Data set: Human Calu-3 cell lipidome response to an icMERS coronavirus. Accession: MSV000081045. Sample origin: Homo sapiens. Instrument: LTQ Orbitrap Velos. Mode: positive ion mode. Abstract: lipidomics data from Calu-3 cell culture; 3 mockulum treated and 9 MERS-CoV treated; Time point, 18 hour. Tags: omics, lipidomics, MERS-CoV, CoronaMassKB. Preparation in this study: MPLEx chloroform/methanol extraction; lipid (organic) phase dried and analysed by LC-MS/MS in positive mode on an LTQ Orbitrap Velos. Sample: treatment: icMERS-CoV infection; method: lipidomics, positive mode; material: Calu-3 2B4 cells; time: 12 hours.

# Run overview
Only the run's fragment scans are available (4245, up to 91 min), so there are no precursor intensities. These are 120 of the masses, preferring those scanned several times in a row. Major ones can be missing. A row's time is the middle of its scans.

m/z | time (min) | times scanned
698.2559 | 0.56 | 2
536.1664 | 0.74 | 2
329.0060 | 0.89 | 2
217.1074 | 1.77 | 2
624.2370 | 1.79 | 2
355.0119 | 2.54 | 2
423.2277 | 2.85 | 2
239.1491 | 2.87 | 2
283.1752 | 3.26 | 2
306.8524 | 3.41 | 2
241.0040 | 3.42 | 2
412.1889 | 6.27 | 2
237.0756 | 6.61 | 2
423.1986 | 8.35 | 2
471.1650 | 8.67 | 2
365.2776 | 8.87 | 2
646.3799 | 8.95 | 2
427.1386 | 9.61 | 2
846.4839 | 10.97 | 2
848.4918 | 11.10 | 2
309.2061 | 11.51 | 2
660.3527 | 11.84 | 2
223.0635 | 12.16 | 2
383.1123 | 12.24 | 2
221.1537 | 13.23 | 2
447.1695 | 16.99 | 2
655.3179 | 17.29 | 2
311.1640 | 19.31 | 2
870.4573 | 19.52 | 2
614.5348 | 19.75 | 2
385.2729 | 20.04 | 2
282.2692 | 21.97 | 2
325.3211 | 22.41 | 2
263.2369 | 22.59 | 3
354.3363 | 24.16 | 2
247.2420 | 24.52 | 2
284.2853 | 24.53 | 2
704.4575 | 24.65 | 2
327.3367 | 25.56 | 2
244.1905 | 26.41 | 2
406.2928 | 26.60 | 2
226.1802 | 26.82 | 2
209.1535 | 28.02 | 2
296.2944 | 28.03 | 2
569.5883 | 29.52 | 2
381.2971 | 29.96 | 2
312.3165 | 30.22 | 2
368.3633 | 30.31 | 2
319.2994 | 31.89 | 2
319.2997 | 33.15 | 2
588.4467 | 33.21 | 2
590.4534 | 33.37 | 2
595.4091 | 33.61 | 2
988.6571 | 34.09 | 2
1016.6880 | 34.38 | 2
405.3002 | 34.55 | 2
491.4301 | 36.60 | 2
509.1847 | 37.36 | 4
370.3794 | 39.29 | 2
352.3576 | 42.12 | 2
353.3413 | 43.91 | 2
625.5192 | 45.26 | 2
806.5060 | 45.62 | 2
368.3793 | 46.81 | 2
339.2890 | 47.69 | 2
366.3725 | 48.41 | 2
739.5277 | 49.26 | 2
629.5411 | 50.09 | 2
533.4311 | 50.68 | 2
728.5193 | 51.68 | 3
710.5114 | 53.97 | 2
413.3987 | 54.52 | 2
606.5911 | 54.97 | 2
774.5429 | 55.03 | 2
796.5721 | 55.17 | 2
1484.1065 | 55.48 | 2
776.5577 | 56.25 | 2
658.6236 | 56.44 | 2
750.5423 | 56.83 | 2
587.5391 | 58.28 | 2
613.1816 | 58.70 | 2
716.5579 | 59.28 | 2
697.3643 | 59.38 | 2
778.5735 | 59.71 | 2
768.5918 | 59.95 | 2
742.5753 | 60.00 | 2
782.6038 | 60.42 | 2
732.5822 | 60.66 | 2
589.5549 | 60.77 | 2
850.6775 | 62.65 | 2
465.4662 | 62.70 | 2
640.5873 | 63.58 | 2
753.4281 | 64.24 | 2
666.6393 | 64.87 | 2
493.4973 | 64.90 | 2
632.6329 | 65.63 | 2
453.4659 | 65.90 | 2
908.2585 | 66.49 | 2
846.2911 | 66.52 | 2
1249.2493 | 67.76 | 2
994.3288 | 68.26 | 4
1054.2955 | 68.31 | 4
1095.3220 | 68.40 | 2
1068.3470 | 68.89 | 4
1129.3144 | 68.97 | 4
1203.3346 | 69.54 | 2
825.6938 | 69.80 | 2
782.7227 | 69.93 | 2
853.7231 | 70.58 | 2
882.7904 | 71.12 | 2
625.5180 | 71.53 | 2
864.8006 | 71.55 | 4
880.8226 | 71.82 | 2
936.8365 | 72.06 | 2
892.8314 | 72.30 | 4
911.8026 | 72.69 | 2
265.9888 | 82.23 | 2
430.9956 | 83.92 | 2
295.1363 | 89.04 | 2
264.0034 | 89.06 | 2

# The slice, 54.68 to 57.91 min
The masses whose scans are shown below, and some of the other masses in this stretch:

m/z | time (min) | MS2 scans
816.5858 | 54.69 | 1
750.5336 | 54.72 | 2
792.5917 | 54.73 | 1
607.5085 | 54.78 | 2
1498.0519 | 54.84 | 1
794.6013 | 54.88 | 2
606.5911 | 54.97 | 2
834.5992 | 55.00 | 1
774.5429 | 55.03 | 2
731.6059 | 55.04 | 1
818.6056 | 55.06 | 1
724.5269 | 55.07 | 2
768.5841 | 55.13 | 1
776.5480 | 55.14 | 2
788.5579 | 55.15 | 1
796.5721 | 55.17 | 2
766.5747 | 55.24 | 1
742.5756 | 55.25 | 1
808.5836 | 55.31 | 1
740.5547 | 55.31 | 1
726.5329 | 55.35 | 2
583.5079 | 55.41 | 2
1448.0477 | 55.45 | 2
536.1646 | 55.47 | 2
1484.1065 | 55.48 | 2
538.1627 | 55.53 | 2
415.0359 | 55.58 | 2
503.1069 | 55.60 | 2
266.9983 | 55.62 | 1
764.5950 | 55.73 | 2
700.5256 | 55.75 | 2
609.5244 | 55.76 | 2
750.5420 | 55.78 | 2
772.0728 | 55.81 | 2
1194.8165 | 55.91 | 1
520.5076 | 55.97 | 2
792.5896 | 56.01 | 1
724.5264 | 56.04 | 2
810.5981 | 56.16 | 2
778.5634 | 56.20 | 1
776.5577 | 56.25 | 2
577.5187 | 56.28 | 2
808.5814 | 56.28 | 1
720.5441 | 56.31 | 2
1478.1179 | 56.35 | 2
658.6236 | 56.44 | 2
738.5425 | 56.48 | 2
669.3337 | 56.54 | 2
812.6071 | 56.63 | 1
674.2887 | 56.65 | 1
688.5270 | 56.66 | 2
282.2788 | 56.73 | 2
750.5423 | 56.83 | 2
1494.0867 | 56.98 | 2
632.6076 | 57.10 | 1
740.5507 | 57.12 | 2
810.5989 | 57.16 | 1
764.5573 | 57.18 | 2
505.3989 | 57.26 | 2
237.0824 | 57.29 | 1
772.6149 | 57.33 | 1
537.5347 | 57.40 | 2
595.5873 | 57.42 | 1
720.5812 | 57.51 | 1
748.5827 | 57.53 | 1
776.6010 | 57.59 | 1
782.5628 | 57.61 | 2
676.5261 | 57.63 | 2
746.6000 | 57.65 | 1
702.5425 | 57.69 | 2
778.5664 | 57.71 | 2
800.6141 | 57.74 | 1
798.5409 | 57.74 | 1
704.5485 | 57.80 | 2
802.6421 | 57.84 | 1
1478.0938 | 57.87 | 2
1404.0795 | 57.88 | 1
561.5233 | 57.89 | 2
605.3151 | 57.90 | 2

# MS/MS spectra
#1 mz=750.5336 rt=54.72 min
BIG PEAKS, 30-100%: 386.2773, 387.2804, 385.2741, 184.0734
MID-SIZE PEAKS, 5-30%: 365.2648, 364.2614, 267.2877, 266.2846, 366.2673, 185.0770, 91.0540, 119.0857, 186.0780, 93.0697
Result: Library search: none. No formula scored well. Low-mass fragments fit 119.0857 C9H11+, 93.0697 C7H9+, 91.0540 C7H7+.

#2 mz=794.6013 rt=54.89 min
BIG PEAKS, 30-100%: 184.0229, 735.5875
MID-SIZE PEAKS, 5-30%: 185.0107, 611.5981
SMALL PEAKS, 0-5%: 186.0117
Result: Best ion formula, uncertain: C46H85NO7P+. A better scan would help confirm this.

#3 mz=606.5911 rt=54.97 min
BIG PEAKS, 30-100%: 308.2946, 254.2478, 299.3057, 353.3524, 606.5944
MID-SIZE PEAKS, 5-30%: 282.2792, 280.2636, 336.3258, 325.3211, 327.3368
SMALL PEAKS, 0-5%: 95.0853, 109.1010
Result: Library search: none. Ranked ion formulas (unconfirmed): C38H76N3O2+, score 0.08.

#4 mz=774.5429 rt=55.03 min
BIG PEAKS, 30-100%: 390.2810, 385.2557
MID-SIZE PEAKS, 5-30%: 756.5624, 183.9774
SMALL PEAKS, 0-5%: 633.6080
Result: Best ion formula, uncertain: C45H77NO7P+.

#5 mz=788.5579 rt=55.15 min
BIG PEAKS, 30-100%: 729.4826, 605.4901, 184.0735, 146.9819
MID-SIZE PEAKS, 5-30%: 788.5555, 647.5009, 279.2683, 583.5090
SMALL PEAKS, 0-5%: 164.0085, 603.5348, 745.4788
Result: Probably PC O-36:5, C44H80NO7P, as [M+Na]+. Estimated probability 0.90.
Annotated peaks:
m/z 146.9819 C2H5NaO4P+
m/z 164.0085 C2H8NNaO4P+
m/z 279.2683 C19H35O+
m/z 583.5090 C39H67O3+
m/z 729.4826 C41H71NaO7P+
m/z 788.5555 C44H80NNaO7P+ (precursor)

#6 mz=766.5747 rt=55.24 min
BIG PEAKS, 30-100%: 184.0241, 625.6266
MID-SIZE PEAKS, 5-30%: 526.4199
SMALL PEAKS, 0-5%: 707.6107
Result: Best ion formula, uncertain: C44H81NO7P+.

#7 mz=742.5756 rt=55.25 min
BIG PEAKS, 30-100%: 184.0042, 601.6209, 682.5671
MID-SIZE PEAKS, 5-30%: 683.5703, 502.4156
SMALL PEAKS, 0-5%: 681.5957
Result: Best ion formula, uncertain: C42H81NO7P+. A better scan would help confirm this.

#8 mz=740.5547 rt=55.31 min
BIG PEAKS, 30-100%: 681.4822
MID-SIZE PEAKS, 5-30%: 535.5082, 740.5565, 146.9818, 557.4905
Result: Tentatively the lipid PC O-32:1 (C40H80NO7P, [M+Na]+). Estimated probability 0.55.
Annotated peaks:
m/z 146.9818 C2H5NaO4P+
m/z 557.4905 C35H66NaO3+
m/z 681.4822 C37H71NaO7P+
m/z 740.5565 C40H80NNaO7P+ (precursor)

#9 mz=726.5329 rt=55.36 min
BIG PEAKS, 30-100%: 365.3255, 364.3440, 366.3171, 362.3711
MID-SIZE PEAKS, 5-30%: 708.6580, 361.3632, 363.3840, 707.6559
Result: Best ion formula, uncertain: C41H75NO7P+. What was isolated is the M+2 isotope of that ion.

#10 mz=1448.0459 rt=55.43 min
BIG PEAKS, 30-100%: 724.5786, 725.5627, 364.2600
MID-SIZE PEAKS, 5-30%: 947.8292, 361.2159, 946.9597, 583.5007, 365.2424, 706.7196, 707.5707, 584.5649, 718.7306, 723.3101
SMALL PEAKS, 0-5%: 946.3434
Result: The ion is C82H149N2O14P2+. Another ion of the same compound would help confirm this. Much of the strong signal is not assigned to this ion.

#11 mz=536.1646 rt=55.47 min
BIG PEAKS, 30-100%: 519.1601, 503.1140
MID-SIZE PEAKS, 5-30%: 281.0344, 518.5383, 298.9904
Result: Likely siloxane background ion. A better scan would help confirm this. Estimated probability 0.93.

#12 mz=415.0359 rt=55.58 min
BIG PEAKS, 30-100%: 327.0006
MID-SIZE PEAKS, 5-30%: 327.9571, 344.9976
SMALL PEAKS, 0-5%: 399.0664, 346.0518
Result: Likely inorganic or metal-containing ion. A better scan would help confirm this. Estimated probability 0.78.

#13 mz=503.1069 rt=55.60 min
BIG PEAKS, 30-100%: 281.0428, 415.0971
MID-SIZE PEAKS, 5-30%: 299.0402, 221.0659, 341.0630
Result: Likely siloxane background ion. A better scan would help confirm this. Estimated probability 0.93.

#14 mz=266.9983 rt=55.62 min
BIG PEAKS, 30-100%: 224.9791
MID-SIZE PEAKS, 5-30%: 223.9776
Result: Likely inorganic or metal-containing ion. A better scan would help confirm this. Estimated probability 0.78.

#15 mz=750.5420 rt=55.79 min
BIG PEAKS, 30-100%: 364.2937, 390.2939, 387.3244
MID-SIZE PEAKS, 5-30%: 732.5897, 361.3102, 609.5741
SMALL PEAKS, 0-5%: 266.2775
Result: The ion is C43H77NO7P+. A better scan would help confirm this.

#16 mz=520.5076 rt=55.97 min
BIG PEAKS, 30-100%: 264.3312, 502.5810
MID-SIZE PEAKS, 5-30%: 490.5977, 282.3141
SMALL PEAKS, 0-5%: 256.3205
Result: The ion is C34H66NO2+. A better scan would help confirm this. Much of the strong signal is not assigned to this ion.

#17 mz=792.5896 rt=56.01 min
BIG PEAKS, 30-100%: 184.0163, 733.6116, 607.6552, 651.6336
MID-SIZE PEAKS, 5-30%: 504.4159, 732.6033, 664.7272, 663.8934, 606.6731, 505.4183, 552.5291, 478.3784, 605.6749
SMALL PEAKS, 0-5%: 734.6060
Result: Probably PC 38:4, C46H84NO8P, as [M+H-H2O]+. Estimated probability 0.74.
Annotated peaks:
m/z 184.0163 C7H7NO3P+
m/z 504.4159 C28H59NO4P+
m/z 651.6336 C45H81NO+•

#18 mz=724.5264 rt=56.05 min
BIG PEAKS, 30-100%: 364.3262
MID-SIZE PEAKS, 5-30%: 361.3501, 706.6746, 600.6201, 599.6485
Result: Best ion formula, uncertain: C41H75NO7P+. Estimated probability 0.79. Class: Glycerophospholipids. A better scan would help confirm this.

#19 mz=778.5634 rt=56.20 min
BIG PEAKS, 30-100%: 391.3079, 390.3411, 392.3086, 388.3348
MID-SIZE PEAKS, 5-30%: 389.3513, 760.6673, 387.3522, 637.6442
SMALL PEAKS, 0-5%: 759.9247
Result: Best ion formula, uncertain: C45H79NO7P+. What was isolated is the M+2 isotope of that ion. Estimated probability 0.61.

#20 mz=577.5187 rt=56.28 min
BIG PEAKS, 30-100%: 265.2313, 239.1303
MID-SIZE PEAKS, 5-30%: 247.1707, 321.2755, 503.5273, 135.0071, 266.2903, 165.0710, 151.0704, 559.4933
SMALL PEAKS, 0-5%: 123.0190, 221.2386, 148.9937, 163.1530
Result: The ion is C37H69O4+. A better scan would help confirm this.

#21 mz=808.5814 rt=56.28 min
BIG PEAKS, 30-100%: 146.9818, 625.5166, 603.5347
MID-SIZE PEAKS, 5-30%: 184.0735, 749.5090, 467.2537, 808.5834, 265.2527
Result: Tentatively the lipid PC 36:2 (C44H84NO8P, [M+Na]+). A better scan would help confirm this. Estimated probability 0.64.
Annotated peaks:
m/z 146.9818 C2H5NaO4P+
m/z 265.2527 C18H33O+
m/z 467.2537 C23H41NaO6P+
m/z 749.5090 C41H75NaO8P+
m/z 808.5834 C44H84NNaO8P+ (precursor)

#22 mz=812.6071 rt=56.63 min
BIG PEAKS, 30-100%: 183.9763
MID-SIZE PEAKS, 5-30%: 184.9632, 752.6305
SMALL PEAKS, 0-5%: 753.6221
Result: Best ion formula, uncertain: C46H85NO8P+. What was isolated is the M+2 isotope of that ion. Estimated probability 0.66.

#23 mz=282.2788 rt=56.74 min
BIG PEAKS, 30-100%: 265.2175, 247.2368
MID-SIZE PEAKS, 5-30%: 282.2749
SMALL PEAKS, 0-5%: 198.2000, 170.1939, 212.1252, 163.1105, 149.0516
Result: Best ion formula, uncertain: C18H36NO+. Much of the strong signal is not assigned to this ion.

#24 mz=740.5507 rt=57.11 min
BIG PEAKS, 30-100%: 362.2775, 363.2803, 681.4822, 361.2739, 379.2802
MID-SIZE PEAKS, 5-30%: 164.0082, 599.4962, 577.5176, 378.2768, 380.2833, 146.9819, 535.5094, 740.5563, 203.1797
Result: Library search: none. No formula scored well.

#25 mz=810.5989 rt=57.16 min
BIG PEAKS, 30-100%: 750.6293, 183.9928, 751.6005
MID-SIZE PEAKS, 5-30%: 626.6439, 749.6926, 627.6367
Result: Best ion formula, uncertain: C46H85NO8P+. A better scan would help confirm this.

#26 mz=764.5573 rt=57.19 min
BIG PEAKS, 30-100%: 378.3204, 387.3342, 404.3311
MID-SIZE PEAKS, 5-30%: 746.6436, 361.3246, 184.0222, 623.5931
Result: Best ion formula, uncertain: C44H79NO7P+. A better scan would help confirm this.

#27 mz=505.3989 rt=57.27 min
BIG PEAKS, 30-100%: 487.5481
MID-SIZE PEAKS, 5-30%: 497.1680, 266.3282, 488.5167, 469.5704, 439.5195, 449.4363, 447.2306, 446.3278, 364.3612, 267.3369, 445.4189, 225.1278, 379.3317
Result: Best ion formula, uncertain: C30H53N2O4+. A better scan would help confirm this.

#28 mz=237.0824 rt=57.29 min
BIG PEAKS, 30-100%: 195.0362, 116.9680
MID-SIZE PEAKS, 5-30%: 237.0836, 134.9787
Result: Likely inorganic or metal-containing ion. Estimated probability 0.93.

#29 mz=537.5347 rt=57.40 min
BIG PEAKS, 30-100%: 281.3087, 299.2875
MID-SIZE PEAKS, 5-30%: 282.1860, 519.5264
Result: Best ion formula, uncertain: C34H69N2O2+. A better scan would help confirm this. Estimated probability 0.82.
Annotated peaks:
m/z 519.5264 C34H67N2O+
Structure candidates for C34H68N2O2 [M+H]+, most likely first:
0.22 N-[2-(hexadecanoylamino)ethyl]hexadecanamide, CCCCCCCCCCCCCCCC(=O)NCCNC(=O)CCCCCCCCCCCCCCC
0.04 2-hexyl-N-[2-(2-hexyldecanoylamino)ethyl]decanamide, CCCCCCCCC(CCCCCC)C(=O)NCCNC(=O)C(CCCCCC)CCCCCCCC
0.74 something else

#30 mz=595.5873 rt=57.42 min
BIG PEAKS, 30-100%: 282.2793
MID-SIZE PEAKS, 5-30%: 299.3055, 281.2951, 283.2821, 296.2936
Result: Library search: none. Ranked ion formulas (unconfirmed): C36H75N4O2+, score 0.11.

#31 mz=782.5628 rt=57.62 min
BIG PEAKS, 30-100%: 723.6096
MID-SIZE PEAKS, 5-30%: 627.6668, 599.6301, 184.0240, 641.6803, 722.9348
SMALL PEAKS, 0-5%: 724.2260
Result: The ion is C42H82NNaO8P+. A better scan would help confirm this. Much of the strong signal is not assigned to this ion.

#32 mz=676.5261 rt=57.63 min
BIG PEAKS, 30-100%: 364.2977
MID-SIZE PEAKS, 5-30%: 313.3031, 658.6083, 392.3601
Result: Probably PE O-32:1, C37H74NO7P, as [M+H]+. A better scan would help confirm this. Estimated probability 0.86.
Annotated peaks:
m/z 364.2977 C19H43NO3P+

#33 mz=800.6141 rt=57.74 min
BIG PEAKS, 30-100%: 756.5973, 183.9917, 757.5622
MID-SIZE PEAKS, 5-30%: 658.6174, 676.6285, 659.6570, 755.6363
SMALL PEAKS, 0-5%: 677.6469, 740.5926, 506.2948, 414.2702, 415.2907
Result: Best ion formula, uncertain: C45H87NO8P+. A better scan would help confirm this. Estimated probability 0.75.
Annotated peaks:
m/z 183.9917 C7H5O4P+•
m/z 677.6469 C44H85O4+
m/z 740.5926 C43H83NO6P+
m/z 757.5622 C42H80NO8P+•

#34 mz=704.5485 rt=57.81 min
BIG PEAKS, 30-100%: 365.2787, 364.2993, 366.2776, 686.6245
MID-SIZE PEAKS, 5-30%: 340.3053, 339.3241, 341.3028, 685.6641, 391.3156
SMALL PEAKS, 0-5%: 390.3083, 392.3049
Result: Best ion formula, uncertain: C39H77NO7P+. What was isolated is the M+2 isotope of that ion.

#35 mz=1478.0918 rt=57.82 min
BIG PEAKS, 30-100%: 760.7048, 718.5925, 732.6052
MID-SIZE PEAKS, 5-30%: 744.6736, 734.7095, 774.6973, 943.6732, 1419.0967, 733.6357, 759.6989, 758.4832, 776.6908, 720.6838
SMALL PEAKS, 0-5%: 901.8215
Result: Best ion formula, uncertain: C82H156N2NaO14P2+. Another ion of the same compound would help confirm this. Much of the strong signal is not assigned to this ion.

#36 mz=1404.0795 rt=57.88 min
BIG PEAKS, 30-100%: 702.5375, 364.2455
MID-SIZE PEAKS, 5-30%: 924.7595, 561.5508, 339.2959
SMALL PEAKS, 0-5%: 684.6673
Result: Best ion formula, uncertain: C78H153N2O14P2+. Another ion of the same compound would help confirm this. Much of the strong signal is not assigned to this ion.

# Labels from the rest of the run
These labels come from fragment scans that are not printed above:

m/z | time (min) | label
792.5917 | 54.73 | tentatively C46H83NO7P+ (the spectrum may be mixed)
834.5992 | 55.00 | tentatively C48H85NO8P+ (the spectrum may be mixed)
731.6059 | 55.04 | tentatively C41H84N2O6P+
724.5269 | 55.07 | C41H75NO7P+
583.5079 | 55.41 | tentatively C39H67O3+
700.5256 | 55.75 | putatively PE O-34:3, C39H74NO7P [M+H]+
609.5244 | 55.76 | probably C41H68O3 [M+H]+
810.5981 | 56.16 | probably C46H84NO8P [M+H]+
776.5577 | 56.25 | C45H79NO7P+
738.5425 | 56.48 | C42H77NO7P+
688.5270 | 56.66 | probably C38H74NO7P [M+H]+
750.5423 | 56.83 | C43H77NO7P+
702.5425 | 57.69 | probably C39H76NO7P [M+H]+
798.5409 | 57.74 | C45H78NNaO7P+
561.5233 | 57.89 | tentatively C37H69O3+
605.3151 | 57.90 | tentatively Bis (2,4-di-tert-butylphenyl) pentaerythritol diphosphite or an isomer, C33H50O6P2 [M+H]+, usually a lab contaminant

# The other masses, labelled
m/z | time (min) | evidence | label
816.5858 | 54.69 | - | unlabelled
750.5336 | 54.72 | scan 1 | unlabelled
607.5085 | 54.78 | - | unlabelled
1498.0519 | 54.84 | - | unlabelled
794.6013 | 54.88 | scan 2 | tentatively C46H85NO7P+
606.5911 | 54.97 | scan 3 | unlabelled
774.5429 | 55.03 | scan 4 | tentatively C45H77NO7P+
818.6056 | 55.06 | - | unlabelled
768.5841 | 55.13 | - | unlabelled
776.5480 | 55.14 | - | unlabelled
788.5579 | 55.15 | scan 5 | likely PC O-36:5, C44H80NO7P [M+Na]+
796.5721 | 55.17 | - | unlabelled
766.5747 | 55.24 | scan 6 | tentatively C44H81NO7P+
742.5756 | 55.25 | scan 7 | tentatively C42H81NO7P+
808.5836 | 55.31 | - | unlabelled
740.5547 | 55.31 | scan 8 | tentatively PC O-32:1, C40H80NO7P [M+Na]+
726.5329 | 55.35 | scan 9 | perhaps an isotope peak of C41H75NO7P+
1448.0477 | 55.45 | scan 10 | probably C82H149N2O14P2+ (the spectrum may be mixed)
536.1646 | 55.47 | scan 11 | probably a siloxane background ion
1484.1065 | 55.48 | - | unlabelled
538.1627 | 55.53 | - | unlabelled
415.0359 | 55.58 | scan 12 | probably an inorganic or metal-containing ion
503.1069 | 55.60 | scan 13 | probably a siloxane background ion
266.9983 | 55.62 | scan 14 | probably an inorganic or metal-containing ion
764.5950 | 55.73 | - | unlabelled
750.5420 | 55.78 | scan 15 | probably C43H77NO7P+
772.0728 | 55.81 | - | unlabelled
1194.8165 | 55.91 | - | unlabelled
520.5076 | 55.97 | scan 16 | probably C34H66NO2+ (the spectrum may be mixed)
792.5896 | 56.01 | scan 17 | likely PC 38:4, C46H84NO8P [M+H-H2O]+
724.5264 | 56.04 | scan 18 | tentatively C41H75NO7P+
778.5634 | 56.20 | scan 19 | perhaps an isotope peak of C45H79NO7P+
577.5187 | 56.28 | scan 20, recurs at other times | probably C37H69O4+ (perhaps background, or a peak's tail)
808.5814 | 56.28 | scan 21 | tentatively PC 36:2, C44H84NO8P [M+Na]+
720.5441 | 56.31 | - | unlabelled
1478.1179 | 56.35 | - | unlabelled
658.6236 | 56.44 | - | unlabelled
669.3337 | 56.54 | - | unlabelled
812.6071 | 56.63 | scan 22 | perhaps an isotope peak of C46H85NO8P+
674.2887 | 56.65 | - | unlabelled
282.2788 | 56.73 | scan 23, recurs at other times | tentatively C18H36NO+ (the spectrum may be mixed) (perhaps background, or a peak's tail)
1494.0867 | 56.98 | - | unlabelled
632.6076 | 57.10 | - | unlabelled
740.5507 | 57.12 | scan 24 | unlabelled
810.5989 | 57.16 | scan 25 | tentatively C46H85NO8P+
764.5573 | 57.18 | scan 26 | tentatively C44H79NO7P+
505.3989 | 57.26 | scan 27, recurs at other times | tentatively C30H53N2O4+ (perhaps background, or a peak's tail)
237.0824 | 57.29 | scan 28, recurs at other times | probably an inorganic or metal-containing ion (perhaps background, or a peak's tail)
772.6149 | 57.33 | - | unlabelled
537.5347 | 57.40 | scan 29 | tentatively C34H69N2O2+
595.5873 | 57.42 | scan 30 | unlabelled
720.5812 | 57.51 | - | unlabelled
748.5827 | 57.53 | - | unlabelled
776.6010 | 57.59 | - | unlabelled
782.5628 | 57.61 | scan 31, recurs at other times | probably C42H82NNaO8P+ (the spectrum may be mixed) (perhaps background, or a peak's tail)
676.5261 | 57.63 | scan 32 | likely PE O-32:1, C37H74NO7P [M+H]+
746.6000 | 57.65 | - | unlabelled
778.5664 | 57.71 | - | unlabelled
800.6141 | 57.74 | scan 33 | tentatively C45H87NO8P+
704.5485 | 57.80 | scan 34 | perhaps an isotope peak of C39H77NO7P+
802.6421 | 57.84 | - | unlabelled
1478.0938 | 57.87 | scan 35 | tentatively C82H156N2NaO14P2+ (the spectrum may be mixed)
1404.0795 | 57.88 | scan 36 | tentatively C78H153N2O14P2+ (the spectrum may be mixed)